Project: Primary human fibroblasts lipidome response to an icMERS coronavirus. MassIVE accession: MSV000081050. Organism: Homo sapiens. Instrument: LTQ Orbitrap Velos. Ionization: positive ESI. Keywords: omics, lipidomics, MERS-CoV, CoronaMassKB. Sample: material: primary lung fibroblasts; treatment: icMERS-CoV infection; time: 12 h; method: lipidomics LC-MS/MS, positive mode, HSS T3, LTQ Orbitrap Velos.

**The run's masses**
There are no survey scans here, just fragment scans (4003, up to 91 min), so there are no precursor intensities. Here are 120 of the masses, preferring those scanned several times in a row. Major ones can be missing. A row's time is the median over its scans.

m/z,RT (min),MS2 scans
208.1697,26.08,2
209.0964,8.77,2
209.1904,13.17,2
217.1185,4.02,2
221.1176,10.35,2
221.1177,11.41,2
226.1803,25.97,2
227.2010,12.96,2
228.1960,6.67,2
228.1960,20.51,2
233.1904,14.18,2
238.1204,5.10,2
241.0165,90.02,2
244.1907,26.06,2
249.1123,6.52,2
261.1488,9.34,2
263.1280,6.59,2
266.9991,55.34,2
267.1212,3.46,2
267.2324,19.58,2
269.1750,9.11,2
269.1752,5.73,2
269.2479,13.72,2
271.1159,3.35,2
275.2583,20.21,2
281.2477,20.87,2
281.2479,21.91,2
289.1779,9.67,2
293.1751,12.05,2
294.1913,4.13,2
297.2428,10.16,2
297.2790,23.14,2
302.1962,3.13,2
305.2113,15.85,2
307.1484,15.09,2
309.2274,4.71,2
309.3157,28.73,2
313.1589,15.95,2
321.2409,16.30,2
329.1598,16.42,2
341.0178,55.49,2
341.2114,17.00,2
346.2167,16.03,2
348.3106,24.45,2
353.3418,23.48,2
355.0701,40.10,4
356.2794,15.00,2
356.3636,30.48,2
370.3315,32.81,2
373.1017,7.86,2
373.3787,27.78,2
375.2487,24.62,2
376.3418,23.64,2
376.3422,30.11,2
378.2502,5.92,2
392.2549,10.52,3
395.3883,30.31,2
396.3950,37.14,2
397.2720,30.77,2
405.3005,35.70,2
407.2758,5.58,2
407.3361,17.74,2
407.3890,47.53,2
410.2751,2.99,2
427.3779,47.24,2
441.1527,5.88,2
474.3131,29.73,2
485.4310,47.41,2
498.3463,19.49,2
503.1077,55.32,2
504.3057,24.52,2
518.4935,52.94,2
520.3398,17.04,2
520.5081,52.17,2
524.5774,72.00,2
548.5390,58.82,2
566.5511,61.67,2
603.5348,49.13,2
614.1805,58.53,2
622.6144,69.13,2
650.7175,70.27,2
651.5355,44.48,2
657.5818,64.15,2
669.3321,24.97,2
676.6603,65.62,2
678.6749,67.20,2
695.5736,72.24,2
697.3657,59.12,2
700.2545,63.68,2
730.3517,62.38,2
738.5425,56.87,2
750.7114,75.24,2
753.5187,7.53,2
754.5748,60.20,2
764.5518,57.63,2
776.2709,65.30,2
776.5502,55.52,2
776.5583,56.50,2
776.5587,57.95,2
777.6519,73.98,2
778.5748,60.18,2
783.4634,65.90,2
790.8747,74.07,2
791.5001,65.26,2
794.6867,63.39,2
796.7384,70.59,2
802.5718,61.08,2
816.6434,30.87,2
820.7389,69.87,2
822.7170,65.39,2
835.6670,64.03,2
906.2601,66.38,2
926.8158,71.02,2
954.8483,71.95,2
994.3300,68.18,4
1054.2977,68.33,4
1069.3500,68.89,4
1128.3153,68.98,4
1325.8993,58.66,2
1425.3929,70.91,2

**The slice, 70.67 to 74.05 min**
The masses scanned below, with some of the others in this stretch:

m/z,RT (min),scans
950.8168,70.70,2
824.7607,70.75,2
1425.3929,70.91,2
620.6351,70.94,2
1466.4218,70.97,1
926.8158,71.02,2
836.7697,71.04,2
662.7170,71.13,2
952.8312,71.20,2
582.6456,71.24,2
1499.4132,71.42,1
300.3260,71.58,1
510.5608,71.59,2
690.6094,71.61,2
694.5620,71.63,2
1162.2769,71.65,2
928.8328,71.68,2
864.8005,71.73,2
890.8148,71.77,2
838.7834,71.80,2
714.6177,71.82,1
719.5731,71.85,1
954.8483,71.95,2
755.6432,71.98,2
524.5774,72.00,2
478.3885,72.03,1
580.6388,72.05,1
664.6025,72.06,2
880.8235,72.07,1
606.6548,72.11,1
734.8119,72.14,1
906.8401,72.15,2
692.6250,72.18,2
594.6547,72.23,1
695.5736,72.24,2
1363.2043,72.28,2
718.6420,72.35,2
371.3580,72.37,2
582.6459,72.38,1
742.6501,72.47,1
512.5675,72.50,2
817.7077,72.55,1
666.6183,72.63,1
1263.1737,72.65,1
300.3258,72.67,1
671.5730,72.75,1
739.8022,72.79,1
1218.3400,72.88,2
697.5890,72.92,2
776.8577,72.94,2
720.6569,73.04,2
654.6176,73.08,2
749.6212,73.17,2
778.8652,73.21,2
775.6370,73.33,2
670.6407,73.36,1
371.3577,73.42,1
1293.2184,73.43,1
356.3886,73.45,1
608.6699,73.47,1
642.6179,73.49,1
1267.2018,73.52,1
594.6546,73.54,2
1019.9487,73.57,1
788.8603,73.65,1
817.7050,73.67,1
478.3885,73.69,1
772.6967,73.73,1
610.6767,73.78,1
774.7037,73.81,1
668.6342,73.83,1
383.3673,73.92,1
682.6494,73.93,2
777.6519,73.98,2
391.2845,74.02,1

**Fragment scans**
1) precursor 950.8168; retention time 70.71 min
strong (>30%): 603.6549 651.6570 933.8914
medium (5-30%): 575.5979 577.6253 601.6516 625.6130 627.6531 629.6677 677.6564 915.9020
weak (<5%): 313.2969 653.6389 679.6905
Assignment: Best ion formula, uncertain: C61H108NO6+. This scan alone may not settle the call. Some main peaks are unassigned, so the spectrum may be mixed.

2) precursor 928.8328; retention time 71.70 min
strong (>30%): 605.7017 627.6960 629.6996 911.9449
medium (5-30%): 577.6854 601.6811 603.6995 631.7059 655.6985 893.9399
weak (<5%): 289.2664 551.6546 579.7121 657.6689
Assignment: Best ion formula, uncertain: C59H110NO6+. This scan alone may not settle the call.

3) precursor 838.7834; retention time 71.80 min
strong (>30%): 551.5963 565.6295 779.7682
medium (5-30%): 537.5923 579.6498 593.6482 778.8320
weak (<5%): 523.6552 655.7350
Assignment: The ion is C52H104NO6+. This scan alone may not settle the call.

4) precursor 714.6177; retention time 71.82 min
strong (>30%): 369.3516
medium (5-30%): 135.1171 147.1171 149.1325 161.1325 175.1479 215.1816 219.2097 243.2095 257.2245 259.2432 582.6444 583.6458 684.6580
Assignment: Lipid: CE 22:6 (C49H76O2, [M+NH4]+).
Fragment ions:
135.1171 = C10H15+
147.1171 = C11H15+
149.1325 = C11H17+
161.1325 = C12H17+
175.1479 = C13H19+
259.2432 = C19H31+
369.3516 = C27H45+

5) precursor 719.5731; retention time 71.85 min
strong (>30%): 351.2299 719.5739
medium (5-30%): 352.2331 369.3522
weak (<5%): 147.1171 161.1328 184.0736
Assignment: Appears at about the same time as scan 4, and together they fit one molecule, C49H76O2, as [M+NH4]+ there and [M+Na]+ here. Probably CE 22:6, C49H76O2, as [M+Na]+. Estimated probability 0.79.
Fragment ions:
351.2299 = C22H32NaO2+
369.3522 = C27H45+
719.5739 = C49H76NaO2+ precursor

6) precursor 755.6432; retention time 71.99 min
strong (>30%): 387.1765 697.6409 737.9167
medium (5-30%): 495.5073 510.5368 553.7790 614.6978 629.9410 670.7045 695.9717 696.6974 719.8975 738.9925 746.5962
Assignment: Best ion formula, uncertain: C44H88N2O5P+. This scan alone may not settle the call.

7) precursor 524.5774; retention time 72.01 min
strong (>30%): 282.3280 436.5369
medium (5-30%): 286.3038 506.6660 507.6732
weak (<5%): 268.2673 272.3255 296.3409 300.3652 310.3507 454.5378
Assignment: C35H74NO+; most likely C35H74NO as [M]+. No structure assigned. Estimated probability 0.71. Class: Organonitrogen compounds. This scan alone may not settle the call.

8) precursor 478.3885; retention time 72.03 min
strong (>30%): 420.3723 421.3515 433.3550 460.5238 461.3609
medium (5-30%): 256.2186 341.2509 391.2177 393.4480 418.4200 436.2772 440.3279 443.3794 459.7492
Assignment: Best ion formula, uncertain: C29H52NO4+. This scan alone may not settle the call.

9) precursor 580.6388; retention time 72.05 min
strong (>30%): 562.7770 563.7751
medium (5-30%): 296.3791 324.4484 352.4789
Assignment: Reads as inorganic or metal-containing ion. This scan alone may not settle the call. Estimated probability 0.78.

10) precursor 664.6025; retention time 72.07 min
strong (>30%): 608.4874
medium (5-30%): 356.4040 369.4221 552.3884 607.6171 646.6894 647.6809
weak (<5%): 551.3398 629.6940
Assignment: Best ion formula, uncertain: C45H78NO2+. This scan alone may not settle the call. Some main peaks are unassigned, so the spectrum may be mixed.

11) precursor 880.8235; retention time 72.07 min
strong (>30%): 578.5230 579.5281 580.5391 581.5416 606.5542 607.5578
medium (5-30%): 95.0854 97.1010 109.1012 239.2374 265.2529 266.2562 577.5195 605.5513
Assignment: The ion is C55H108NO6+. What was isolated is the M+2 isotope of that ion.

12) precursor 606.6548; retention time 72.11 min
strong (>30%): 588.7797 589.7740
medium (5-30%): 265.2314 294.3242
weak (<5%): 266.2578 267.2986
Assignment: Reads as inorganic or metal-containing ion. Estimated probability 0.80.

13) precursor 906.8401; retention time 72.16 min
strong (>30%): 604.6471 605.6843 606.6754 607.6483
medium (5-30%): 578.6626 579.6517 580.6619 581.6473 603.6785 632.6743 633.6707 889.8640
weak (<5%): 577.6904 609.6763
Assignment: Best ion formula, uncertain: C57H110NO6+. What was isolated is the M+2 isotope of that ion.

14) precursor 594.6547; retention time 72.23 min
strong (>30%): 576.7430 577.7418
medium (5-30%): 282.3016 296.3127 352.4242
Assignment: Best ion formula, uncertain: C40H84NO+. This scan alone may not settle the call.

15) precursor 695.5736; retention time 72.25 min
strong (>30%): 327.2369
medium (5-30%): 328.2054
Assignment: The ion is C47H76NaO2+. This scan alone may not settle the call. Some main peaks are unassigned, so the spectrum may be mixed.

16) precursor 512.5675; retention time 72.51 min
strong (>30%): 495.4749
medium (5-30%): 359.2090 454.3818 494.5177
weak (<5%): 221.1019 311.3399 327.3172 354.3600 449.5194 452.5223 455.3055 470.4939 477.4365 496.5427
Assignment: Best ion formula, uncertain: C34H72NO+. What was isolated is the M+2 isotope of that ion.

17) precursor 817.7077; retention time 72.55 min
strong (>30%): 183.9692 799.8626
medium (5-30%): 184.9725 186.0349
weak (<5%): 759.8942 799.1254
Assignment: Best ion formula, uncertain: C47H96N2O6P+. What was isolated is the M+2 isotope of that ion.

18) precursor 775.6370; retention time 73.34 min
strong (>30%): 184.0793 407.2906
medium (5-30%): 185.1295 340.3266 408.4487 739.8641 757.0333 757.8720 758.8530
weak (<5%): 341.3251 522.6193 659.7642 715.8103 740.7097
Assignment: Probably CE 26:6, C53H84O2, as [M+Na]+. This ion alone may not settle the call. Estimated probability 0.74.
Fragment ions:
407.2906 = C26H40NaO2+

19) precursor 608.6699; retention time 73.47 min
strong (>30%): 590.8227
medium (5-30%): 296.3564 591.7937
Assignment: Best ion formula, uncertain: C41H86NO+. This scan alone may not settle the call.

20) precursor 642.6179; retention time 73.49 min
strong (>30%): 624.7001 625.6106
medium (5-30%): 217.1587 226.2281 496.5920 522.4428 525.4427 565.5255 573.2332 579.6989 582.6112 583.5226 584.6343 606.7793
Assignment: Best ion formula, uncertain: C43H80NO2+.

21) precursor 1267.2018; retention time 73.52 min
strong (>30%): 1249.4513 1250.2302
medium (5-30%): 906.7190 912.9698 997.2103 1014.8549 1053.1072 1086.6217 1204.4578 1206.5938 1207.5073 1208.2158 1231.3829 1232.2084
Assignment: Best ion formula, uncertain: C86H156NO4+. This ion alone may not settle the call. Some main peaks are unassigned, so the spectrum may be mixed.

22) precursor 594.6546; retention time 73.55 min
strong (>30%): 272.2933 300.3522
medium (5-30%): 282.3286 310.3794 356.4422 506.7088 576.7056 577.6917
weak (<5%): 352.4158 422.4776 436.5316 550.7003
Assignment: The ion is C40H84NO+. This scan alone may not settle the call.

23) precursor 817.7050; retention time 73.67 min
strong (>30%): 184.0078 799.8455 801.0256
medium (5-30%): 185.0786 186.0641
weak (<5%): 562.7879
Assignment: Best ion formula, uncertain: C47H96N2O6P+. What was isolated is the M+2 isotope of that ion.

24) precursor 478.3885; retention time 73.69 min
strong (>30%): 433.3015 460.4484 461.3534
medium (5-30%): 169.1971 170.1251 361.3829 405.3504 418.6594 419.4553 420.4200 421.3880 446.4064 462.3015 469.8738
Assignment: Best ion formula, uncertain: C29H52NO4+. This scan alone may not settle the call. Some main peaks are unassigned, so the spectrum may be mixed.

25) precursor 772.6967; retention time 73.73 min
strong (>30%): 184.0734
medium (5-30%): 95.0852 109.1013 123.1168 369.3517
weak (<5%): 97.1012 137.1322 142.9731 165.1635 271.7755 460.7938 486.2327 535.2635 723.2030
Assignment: Small ions: 123.1168 C9H15+, 109.1013 C8H13+, 95.0852 C7H11+. No formula scored well. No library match.

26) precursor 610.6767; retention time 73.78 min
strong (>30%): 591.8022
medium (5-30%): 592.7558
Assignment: Reads as inorganic or metal-containing ion. This scan alone may not settle the call. Estimated probability 0.78.

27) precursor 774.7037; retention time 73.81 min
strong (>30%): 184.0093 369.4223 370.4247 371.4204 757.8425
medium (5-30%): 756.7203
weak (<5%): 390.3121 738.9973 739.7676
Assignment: Best ion formula, uncertain: C53H90NO2+. What was isolated is the M+2 isotope of that ion.

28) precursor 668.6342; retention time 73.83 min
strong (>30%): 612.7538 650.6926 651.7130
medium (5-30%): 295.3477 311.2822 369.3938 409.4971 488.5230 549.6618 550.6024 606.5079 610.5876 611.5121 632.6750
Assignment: Best ion formula, uncertain: C45H82NO2+.

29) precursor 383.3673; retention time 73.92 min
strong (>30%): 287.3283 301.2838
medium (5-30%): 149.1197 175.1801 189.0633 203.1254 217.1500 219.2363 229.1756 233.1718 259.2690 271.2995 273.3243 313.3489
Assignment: The ion is C28H47+. This scan alone may not settle the call. Some main peaks are unassigned, so the spectrum may be mixed.

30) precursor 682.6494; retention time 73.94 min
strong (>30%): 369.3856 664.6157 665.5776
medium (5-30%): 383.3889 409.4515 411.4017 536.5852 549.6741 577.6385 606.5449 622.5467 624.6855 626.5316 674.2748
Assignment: Best ion formula, uncertain: C46H84NO2+.

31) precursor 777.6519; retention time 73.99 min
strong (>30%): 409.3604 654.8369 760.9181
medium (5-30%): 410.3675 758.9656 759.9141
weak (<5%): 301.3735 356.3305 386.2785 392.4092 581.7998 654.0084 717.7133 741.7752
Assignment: Best ion formula, uncertain: C53H86NaO2+. This ion alone may not settle the call. Some main peaks are unassigned, so the spectrum may be mixed.

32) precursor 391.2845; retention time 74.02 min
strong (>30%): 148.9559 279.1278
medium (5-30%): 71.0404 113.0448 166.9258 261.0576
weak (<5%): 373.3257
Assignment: Best ion formula, uncertain: C24H39O4+. This scan alone may not settle the call. Some main peaks are unassigned, so the spectrum may be mixed.

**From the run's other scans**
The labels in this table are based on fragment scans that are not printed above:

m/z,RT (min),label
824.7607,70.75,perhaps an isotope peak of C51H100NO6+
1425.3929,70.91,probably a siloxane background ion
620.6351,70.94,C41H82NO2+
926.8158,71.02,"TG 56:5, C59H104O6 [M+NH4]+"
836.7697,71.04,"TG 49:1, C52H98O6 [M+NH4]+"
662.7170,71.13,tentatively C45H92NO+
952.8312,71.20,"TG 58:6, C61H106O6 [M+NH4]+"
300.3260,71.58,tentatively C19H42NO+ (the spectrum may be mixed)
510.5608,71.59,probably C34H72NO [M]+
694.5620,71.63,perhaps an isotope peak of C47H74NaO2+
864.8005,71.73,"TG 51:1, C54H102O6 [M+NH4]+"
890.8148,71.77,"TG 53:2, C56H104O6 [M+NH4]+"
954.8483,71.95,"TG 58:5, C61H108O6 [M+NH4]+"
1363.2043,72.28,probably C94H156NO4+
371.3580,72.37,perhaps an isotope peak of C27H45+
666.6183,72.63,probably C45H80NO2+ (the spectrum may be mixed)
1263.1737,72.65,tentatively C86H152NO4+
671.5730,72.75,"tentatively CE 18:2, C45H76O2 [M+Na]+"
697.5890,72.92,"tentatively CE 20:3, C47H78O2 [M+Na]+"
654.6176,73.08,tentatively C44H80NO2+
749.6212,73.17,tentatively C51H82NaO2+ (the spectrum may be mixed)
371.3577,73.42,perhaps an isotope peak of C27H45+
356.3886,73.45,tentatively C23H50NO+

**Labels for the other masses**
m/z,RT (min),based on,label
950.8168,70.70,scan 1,tentatively C61H108NO6+ (the spectrum may be mixed)
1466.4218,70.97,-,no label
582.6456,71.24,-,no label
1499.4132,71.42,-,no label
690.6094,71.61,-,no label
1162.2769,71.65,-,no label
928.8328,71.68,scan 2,tentatively C59H110NO6+
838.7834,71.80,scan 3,probably C52H104NO6+
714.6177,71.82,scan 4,"CE 22:6, C49H76O2 [M+NH4]+"
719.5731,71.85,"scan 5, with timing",probably [M+Na]+ of the molecule that gives 714.6177 (CE 22:6)
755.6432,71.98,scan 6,tentatively C44H88N2O5P+
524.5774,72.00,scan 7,probably C35H74NO [M]+
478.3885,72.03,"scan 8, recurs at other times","tentatively C29H52NO4+ (perhaps background, or a peak's tail)"
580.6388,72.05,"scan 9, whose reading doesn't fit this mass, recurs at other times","no label (perhaps background, or a peak's tail)"
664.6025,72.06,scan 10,tentatively C45H78NO2+ (the spectrum may be mixed)
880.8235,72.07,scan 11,perhaps an isotope peak of C55H108NO6+
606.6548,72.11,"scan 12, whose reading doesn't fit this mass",no label
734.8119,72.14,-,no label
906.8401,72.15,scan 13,perhaps an isotope peak of C57H110NO6+
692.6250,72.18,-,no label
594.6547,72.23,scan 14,tentatively C40H84NO+
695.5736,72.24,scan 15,probably C47H76NaO2+ (the spectrum may be mixed)
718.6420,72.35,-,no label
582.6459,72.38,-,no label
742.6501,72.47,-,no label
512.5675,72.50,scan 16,perhaps an isotope peak of C34H72NO+
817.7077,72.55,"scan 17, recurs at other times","perhaps an isotope peak of C47H96N2O6P+ (perhaps background, or a peak's tail)"
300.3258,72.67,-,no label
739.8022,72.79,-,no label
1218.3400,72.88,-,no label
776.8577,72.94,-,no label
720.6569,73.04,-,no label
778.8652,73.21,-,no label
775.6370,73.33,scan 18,"likely CE 26:6, C53H84O2 [M+Na]+"
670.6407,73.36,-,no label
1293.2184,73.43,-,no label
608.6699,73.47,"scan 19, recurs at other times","tentatively C41H86NO+ (perhaps background, or a peak's tail)"
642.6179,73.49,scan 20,tentatively C43H80NO2+
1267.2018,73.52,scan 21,tentatively C86H156NO4+ (the spectrum may be mixed)
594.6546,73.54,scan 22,probably C40H84NO+
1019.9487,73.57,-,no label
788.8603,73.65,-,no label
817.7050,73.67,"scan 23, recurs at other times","perhaps an isotope peak of C47H96N2O6P+ (perhaps background, or a peak's tail)"
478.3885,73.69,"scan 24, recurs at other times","tentatively C29H52NO4+ (the spectrum may be mixed) (perhaps background, or a peak's tail)"
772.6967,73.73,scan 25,no label
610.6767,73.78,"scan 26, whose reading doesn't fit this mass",no label
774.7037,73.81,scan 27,perhaps an isotope peak of C53H90NO2+
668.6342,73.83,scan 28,tentatively C45H82NO2+
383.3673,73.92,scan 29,probably C28H47+ (the spectrum may be mixed)
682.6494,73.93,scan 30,tentatively C46H84NO2+
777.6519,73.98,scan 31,tentatively C53H86NaO2+ (the spectrum may be mixed)
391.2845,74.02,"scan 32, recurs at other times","tentatively C24H39O4+ (the spectrum may be mixed) (perhaps background, or a peak's tail)"

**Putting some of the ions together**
- At 71.82 min, 2 masses probably come from one molecule, CE 22:6 (C49H76O2): 714.6177 [M+NH4]+ and 719.5731 [M+Na]+.